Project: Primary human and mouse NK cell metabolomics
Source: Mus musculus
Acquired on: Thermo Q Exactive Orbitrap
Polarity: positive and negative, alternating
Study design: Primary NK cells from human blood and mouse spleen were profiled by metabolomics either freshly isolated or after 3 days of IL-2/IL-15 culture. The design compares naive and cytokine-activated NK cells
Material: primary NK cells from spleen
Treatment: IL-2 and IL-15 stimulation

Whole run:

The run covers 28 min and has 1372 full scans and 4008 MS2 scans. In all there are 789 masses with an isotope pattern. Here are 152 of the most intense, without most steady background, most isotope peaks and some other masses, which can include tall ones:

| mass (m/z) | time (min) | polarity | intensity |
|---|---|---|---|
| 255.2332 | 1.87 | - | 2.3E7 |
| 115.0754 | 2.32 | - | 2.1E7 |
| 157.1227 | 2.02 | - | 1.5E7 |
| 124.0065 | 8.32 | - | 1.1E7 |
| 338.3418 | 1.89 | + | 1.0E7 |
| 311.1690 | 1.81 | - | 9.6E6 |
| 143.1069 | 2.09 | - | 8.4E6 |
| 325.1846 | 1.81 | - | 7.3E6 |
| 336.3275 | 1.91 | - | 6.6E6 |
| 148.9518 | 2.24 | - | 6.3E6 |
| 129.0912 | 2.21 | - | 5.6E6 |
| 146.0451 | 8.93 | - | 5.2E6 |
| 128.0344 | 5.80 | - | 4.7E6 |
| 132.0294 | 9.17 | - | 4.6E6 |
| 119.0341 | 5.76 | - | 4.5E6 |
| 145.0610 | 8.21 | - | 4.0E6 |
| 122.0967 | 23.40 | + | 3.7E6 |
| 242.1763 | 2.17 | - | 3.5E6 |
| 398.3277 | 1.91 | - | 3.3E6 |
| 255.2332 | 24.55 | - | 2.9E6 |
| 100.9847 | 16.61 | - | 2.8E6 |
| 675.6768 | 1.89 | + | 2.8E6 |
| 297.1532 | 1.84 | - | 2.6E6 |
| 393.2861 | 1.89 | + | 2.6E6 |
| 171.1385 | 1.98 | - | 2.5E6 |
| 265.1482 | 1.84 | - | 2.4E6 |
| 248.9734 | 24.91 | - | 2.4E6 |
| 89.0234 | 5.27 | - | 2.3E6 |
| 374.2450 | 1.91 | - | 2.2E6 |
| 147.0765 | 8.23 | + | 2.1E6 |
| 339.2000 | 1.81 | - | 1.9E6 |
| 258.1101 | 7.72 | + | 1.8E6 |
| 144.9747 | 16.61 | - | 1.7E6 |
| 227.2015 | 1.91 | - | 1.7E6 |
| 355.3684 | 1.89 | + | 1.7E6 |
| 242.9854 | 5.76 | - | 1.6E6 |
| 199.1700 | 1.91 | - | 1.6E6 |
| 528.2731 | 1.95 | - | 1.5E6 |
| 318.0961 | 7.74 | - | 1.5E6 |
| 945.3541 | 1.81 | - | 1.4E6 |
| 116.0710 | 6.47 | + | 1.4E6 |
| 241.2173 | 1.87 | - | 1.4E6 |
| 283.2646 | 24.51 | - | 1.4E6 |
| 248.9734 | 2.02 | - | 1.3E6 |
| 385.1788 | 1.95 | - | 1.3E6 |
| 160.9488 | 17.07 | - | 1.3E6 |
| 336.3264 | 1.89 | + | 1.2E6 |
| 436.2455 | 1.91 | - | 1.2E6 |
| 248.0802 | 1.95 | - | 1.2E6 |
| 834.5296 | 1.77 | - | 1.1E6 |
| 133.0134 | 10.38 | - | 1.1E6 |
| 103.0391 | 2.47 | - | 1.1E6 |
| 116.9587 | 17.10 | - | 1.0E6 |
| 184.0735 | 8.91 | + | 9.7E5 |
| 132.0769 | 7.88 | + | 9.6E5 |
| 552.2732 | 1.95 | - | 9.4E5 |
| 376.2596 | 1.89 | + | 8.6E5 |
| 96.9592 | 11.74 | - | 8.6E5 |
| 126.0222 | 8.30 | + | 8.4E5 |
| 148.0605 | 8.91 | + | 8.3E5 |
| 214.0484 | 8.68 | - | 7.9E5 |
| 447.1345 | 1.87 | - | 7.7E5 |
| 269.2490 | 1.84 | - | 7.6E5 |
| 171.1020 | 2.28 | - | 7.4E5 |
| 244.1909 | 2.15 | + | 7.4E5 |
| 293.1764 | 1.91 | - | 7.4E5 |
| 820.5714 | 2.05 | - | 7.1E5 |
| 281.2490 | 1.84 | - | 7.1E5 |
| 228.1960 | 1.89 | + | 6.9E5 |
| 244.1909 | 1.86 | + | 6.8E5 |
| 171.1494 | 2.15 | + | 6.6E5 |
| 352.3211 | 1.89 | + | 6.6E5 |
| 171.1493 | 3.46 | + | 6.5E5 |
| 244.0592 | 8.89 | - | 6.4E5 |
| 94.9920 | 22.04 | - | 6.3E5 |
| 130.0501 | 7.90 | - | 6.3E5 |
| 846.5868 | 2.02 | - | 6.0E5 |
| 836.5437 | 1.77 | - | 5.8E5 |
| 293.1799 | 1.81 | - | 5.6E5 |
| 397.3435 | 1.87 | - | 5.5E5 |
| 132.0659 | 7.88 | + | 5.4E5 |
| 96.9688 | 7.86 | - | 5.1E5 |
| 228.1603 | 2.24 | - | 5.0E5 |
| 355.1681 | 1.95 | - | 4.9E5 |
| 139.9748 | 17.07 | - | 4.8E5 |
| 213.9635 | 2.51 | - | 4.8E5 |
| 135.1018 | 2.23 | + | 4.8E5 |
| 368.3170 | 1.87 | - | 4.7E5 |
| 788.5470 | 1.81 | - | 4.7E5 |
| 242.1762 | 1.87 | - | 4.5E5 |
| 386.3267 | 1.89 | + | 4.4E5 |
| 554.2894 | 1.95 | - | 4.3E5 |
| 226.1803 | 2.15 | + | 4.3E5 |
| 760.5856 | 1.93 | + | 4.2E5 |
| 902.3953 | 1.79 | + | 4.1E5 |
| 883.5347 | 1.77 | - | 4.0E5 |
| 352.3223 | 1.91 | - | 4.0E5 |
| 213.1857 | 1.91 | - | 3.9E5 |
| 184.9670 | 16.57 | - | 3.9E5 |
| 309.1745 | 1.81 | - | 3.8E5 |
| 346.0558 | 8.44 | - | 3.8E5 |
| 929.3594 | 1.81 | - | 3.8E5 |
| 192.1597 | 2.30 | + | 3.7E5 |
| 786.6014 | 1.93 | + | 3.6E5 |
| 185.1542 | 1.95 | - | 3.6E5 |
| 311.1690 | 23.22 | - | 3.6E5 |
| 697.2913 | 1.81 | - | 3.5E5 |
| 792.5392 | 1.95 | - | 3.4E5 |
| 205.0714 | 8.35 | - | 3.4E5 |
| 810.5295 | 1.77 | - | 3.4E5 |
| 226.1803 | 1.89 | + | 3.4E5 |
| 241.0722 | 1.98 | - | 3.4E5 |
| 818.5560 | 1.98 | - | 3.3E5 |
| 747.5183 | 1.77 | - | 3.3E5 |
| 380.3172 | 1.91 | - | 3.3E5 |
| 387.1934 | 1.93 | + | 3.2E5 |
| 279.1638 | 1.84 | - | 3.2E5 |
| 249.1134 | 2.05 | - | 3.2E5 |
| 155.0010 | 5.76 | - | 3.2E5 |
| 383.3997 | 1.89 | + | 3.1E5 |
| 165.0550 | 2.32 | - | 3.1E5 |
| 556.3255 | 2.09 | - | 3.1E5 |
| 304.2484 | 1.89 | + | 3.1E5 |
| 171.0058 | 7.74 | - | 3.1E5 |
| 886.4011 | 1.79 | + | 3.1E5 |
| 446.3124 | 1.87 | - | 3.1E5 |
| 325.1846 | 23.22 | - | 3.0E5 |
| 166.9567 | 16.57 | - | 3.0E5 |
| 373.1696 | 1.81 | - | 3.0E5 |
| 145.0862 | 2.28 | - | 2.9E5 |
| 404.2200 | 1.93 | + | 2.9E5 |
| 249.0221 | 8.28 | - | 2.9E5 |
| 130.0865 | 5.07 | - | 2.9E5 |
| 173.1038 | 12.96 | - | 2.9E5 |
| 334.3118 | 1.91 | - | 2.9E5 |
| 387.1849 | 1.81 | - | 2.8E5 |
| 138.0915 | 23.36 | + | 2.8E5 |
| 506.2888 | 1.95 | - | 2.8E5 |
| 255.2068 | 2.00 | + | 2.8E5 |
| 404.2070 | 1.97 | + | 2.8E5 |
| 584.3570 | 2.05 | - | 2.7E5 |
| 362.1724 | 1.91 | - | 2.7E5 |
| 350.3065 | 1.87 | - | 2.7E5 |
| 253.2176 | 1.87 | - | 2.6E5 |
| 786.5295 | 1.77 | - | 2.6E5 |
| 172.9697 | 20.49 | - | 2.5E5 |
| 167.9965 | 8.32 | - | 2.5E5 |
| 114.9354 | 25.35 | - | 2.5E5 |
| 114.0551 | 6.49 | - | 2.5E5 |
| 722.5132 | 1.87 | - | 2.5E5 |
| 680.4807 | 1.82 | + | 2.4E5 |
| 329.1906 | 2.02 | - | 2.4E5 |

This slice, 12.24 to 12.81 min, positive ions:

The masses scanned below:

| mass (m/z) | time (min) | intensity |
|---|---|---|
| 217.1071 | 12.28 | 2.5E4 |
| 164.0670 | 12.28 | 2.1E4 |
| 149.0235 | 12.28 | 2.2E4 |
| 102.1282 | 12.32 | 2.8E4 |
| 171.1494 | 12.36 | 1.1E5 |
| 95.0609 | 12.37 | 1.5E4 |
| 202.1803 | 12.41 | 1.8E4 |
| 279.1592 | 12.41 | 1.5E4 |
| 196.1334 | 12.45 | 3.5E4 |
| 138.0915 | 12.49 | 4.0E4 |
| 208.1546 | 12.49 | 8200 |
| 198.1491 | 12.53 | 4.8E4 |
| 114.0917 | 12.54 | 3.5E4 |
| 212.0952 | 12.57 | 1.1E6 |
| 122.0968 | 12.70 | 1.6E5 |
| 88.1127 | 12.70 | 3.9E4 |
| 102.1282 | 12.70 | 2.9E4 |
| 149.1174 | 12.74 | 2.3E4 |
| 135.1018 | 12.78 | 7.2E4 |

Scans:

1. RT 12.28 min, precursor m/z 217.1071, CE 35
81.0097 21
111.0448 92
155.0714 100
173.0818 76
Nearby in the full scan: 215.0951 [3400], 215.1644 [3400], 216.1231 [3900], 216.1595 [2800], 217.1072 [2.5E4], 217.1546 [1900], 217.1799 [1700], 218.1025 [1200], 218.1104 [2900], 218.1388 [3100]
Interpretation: [M+H]+ of C10H16O5; best candidate, uncertain: Lactone G (AA-DEG), O=C1CCCCC(=O)OCCOCCO1. A better scan would help confirm this.
Annotated peaks: 111.0448: C6H7O2+ (loss of C4H10O3); 155.0714: C8H11O3+ (loss of C2H6O2); 173.0818: C8H13O4+ (loss of C2H4O)
Chance of each structure for C10H16O5 [M+H]+: Lactone G (AA-DEG), O=C1CCCCC(=O)OCCOCCO1: 0.58; something else: 0.42

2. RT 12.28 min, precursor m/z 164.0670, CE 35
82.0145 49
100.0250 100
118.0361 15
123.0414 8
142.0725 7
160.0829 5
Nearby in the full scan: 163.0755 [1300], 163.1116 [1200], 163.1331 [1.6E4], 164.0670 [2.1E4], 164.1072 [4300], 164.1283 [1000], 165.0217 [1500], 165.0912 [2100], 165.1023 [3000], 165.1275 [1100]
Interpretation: Likely magnesium adduct ion: MgC6H10N3O+.

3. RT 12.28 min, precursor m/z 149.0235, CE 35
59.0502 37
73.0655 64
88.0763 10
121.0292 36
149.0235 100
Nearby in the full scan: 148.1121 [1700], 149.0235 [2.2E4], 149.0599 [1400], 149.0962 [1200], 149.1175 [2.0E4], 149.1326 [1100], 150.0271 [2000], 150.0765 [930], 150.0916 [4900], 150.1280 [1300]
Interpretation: Ion formula probably C8H5O3+. May be an in-source fragment. The spectrum may be mixed.

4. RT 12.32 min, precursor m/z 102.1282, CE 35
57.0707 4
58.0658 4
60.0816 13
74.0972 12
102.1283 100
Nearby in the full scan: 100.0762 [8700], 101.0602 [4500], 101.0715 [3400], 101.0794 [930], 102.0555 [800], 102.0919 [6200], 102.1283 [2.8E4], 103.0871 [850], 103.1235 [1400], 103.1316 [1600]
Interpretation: The ion is C6H16N+. Likely class: Organonitrogen compounds.
Annotated peaks: 57.0707: C4H9+ (loss of C2H7N); 58.0658: C3H8N+ (loss of C3H8); 60.0816: C3H10N+ (loss of C3H6); 74.0972: C4H12N+ (loss of C2H4); 102.1283: C6H16N+ (precursor)

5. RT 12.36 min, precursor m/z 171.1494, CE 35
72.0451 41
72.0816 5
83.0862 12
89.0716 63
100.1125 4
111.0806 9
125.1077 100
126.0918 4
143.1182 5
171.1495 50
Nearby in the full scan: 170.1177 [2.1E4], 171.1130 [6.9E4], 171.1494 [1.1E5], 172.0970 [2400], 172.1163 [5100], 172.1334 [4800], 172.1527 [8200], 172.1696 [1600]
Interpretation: Likely formula C9H18N2O ([M+H]+, ion C9H19N2O+).
Annotated peaks: 72.0451: C3H6NO+ (loss of C6H13N); 72.0816: C4H10N+ (loss of C5H9NO); 83.0862: C6H11+ (loss of C3H8N2O); 89.0716: C3H9N2O+ (loss of C6H10); 100.1125: C6H14N+ (loss of C3H5NO); 111.0806: C7H11O+ (loss of C2H8N2); 125.1077: C7H13N2+ (loss of C2H6O); 126.0918: C7H12NO+ (loss of C2H7N); 143.1182: C7H15N2O+ (loss of C2H4); 171.1495: C9H19N2O+ (precursor)

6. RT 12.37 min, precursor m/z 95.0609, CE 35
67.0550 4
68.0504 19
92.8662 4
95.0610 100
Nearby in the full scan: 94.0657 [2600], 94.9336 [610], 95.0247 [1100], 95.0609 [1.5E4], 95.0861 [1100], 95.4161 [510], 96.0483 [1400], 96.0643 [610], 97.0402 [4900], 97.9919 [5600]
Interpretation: Likely formula C5H6N2 ([M+H]+, ion C5H7N2+).
Annotated peaks: 68.0504: C4H6N+ (loss of HCN); 95.0610: C5H7N2+ (precursor)
Chance of each structure for C5H6N2 [M+H]+: 2-methylpyrazine, Cc1cnccn1: 0.34; 1-Vinylimidazole, C=Cn1ccnc1: 0.09; 3-Pyridinamine, Nc1cccnc1: 0.05; something else: 0.52

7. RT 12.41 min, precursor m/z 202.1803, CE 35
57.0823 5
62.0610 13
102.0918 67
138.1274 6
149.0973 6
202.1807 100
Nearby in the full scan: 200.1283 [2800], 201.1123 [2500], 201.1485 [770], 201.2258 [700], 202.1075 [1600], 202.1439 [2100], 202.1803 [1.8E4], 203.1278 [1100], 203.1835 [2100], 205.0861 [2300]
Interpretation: The ion is C11H24NO2+.
Annotated peaks: 62.0610: C2H8NO+ (loss of C9H16O); 102.0918: C5H12NO+ (loss of C6H12O); 138.1274: C9H16N+; 202.1807: C11H24NO2+ (precursor)
Chance of each structure for C11H23NO2 [M+H]+: 4-Hydroxy-1-(2-hydroxyethyl)-2,2,6,6-tetramethylpiperidine, CC1(C)CC(O)CC(C)(C)N1CCO: 0.18; something else: 0.82

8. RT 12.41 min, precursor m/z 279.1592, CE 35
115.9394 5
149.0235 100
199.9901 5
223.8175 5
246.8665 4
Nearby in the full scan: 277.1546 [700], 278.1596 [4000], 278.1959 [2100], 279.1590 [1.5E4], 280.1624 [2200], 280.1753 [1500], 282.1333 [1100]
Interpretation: The ion is C16H23O4+. Likely class: Benzene and substituted derivatives.
Annotated peaks: 149.0235: C8H5O3+ (loss of C8H18O)

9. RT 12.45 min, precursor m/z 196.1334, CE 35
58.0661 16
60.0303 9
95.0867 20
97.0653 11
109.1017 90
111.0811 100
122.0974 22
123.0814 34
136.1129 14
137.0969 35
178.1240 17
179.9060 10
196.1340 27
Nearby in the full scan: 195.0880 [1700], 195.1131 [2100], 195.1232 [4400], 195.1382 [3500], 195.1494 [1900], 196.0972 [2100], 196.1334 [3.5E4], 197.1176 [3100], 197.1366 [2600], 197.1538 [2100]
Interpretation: The ion is C11H18NO2+.
Annotated peaks: 58.0661: C3H8N+ (loss of C8H10O2); 95.0867: C7H11+ (loss of C4H7NO2); 97.0653: C6H9O+ (loss of C5H9NO); 109.1017: C8H13+ (loss of C3H5NO2); 111.0811: C7H11O+ (loss of C4H7NO); 122.0974: C8H12N+ (loss of C3H6O2); 123.0814: C8H11O+ (loss of C3H7NO); 136.1129: C9H14N+ (loss of C2H4O2); 137.0969: C9H13O+ (loss of C2H5NO); 178.1240: C11H16NO+ (loss of H2O); 196.1340: C11H18NO2+ (precursor)

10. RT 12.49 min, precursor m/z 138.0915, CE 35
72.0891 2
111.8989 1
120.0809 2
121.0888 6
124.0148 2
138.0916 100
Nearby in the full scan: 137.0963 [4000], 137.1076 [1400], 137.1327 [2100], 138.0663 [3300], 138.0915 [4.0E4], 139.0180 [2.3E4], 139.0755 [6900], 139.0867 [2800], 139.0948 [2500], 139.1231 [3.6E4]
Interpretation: Likely formula C8H11NO ([M+H]+, ion C8H12NO+).
Annotated peaks: 120.0809: C8H10N+ (loss of H2O); 138.0916: C8H12NO+ (precursor)
Chance of each structure for C8H11NO [M+H]+: N-methyl-N-(2-methylphenyl)hydroxylamine, Cc1ccccc1N(C)O: 0.04; N-(2,6-dimethylphenyl)hydroxylamine, Cc1cccc(C)c1NO: 0.04; C=C1CC[N+]2([O-])CCC=C12 (in silico): 0.03; something else: 0.89

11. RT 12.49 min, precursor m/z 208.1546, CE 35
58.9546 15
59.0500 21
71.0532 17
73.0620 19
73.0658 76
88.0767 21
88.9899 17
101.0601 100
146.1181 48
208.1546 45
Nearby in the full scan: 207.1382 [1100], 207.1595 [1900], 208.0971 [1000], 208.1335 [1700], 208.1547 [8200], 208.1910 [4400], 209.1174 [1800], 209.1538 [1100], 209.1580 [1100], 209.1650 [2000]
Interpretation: Ion formula probably C9H22NO4+.
Annotated peaks: 59.0500: C3H7O+ (loss of C6H15NO3); 73.0658: C4H9O+ (loss of C5H13NO3); 101.0601: C5H9O2+; 208.1546: C9H22NO4+ (precursor)

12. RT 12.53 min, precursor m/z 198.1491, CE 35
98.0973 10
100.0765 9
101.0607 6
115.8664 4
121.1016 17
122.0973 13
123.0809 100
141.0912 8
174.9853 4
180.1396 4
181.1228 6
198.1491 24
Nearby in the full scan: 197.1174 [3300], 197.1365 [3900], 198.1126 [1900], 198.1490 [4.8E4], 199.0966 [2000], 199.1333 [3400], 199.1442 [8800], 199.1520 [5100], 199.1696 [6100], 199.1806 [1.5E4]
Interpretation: The ion is C11H20NO2+.
Annotated peaks: 98.0973: C6H12N+ (loss of C5H8O2); 100.0765: C5H10NO+ (loss of C6H10O); 101.0607: C5H9O2+ (loss of C6H11N); 121.1016: C9H13+ (loss of C2H7NO2); 122.0973: C8H12N+ (loss of C3H8O2); 123.0809: C8H11O+ (loss of C3H9NO); 141.0912: C8H13O2+ (loss of C3H7N); 180.1396: C11H18NO+ (loss of H2O); 181.1228: C11H17O2+ (loss of NH3); 198.1491: C11H20NO2+ (precursor)

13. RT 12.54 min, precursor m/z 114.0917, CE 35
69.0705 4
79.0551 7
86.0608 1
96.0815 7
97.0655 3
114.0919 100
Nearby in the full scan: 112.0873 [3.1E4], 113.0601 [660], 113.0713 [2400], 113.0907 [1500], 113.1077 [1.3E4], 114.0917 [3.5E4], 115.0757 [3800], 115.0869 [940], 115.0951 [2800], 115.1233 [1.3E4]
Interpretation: The ion is C6H12NO+.
Annotated peaks: 69.0705: C5H9+ (loss of CH3NO); 79.0551: C6H7+ (loss of H2O + NH3); 86.0608: C4H8NO+ (loss of C2H4); 96.0815: C6H10N+ (loss of H2O); 97.0655: C6H9O+ (loss of NH3); 114.0919: C6H12NO+ (precursor)

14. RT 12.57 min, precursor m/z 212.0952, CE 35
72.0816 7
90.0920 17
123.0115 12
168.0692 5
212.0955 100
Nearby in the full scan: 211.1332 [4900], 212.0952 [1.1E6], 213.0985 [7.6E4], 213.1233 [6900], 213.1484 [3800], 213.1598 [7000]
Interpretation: The ion is C7H18NO4S+. Likely class: Organic sulfonic acids and derivatives.
Annotated peaks: 72.0816: C4H10N+ (loss of C3H8O4S); 90.0920: C4H12NO+ (loss of C3H6O3S); 123.0115: C3H7O3S+ (loss of C4H11NO); 168.0692: C5H14NO3S+ (loss of C2H4O); 212.0955: C7H18NO4S+ (precursor)

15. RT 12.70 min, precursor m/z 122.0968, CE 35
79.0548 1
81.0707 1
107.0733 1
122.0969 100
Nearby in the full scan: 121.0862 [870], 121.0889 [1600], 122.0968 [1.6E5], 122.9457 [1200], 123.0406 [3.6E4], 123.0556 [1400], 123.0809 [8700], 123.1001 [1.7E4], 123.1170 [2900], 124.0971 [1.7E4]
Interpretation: The ion is C8H12N+.
Annotated peaks: 79.0548: C6H7+ (loss of C2H5N); 81.0707: C6H9+ (loss of C2H3N); 122.0969: C8H12N+ (precursor)

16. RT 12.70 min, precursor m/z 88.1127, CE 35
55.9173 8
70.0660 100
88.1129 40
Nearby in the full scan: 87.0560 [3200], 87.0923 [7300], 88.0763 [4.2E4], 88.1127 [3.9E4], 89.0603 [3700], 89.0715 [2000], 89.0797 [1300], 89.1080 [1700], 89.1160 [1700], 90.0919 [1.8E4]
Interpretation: Ion formula probably C5H14N+. A better scan would help confirm this. The spectrum may be mixed.

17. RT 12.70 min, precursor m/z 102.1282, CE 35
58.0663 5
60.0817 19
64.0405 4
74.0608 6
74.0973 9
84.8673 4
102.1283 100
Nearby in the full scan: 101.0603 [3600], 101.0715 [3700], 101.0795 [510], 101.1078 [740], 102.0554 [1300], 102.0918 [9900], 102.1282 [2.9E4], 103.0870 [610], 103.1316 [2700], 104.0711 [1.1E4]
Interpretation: The ion is C6H16N+. Likely class: Organonitrogen compounds.
Annotated peaks: 58.0663: C3H8N+ (loss of C3H8); 60.0817: C3H10N+ (loss of C3H6); 74.0973: C4H12N+ (loss of C2H4); 102.1283: C6H16N+ (precursor)

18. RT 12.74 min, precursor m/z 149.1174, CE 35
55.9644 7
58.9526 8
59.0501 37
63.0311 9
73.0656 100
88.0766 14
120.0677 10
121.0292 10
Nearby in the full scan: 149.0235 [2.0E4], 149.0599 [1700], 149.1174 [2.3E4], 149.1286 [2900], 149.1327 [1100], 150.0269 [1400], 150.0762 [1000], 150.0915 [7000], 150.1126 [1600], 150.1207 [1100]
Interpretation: Ion formula probably C7H17O3+. This spectrum alone may not be enough to confirm it. The spectrum may be mixed.
Annotated peaks: 59.0501: C3H7O+ (loss of C4H10O2); 73.0656: C4H9O+ (loss of C3H8O2)
Chance of each structure for C7H16O3 [M+H]+: 1-(1-methoxypropan-2-yloxy)propan-2-ol, COCC(C)OCC(C)O: 0.15; something else: 0.85

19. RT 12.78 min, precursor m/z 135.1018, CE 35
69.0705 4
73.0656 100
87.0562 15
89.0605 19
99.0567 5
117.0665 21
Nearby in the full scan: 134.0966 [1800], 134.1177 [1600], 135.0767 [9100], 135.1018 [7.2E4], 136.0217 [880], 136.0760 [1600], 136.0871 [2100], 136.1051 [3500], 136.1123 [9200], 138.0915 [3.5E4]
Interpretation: [M+H]+ of C6H14O3; a weak lead is 2-(2-Ethoxyethoxy)ethanol, CCOCCOCCO or something close to it. Likely class: Organooxygen compounds.
Annotated peaks: 69.0705: C5H9+; 73.0656: C4H9O+ (loss of C2H6O2); 89.0605: C4H9O2+ (loss of C2H6O)
Chance of each structure for C6H14O3 [M+H]+: 2-(2-Ethoxyethoxy)ethanol, CCOCCOCCO: 0.47; something else: 0.53

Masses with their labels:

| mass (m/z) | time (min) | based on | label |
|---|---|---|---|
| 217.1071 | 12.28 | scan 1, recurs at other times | tentatively Lactone G (AA-DEG), C10H16O5 [M+H]+, usually a lab contaminant (perhaps background, or a peak's tail) |
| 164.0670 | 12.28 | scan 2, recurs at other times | probably a magnesium adduct ion (perhaps background, or a peak's tail) |
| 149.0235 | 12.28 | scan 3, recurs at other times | tentatively C8H5O3+ (the spectrum may be mixed) (perhaps background, or a peak's tail) |
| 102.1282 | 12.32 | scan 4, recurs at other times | C6H16N+ (perhaps background, or a peak's tail) |
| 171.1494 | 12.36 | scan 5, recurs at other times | probably C9H18N2O [M+H]+ (perhaps background, or a peak's tail) |
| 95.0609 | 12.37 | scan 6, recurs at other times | probably C5H6N2 [M+H]+ (perhaps background, or a peak's tail) |
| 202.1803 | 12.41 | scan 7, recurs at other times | C11H24NO2+ (perhaps background, or a peak's tail) |
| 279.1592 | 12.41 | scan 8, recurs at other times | C16H23O4+ (perhaps background, or a peak's tail) |
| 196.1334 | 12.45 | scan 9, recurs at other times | C11H18NO2+ (perhaps background, or a peak's tail) |
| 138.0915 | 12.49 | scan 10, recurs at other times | probably C8H11NO [M+H]+ (perhaps background, or a peak's tail) |
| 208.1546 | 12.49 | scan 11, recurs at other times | tentatively C9H22NO4+ (perhaps background, or a peak's tail) |
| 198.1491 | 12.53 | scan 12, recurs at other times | C11H20NO2+ (perhaps background, or a peak's tail) |
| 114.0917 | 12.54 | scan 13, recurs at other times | C6H12NO+ (perhaps background, or a peak's tail) |
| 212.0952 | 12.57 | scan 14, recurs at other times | C7H18NO4S+ (perhaps background, or a peak's tail) |
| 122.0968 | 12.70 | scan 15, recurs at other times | C8H12N+ (perhaps background, or a peak's tail) |
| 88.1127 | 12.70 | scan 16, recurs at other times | tentatively C5H14N+ (the spectrum may be mixed) (perhaps background, or a peak's tail) |
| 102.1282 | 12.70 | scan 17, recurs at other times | C6H16N+ (perhaps background, or a peak's tail) |
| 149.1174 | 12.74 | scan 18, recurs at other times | tentatively C7H17O3+ (the spectrum may be mixed) (perhaps background, or a peak's tail) |
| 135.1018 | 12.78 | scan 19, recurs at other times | tentatively 2-(2-Ethoxyethoxy)ethanol or an isomer, C6H14O3 [M+H]+, usually a lab contaminant (perhaps background, or a peak's tail) |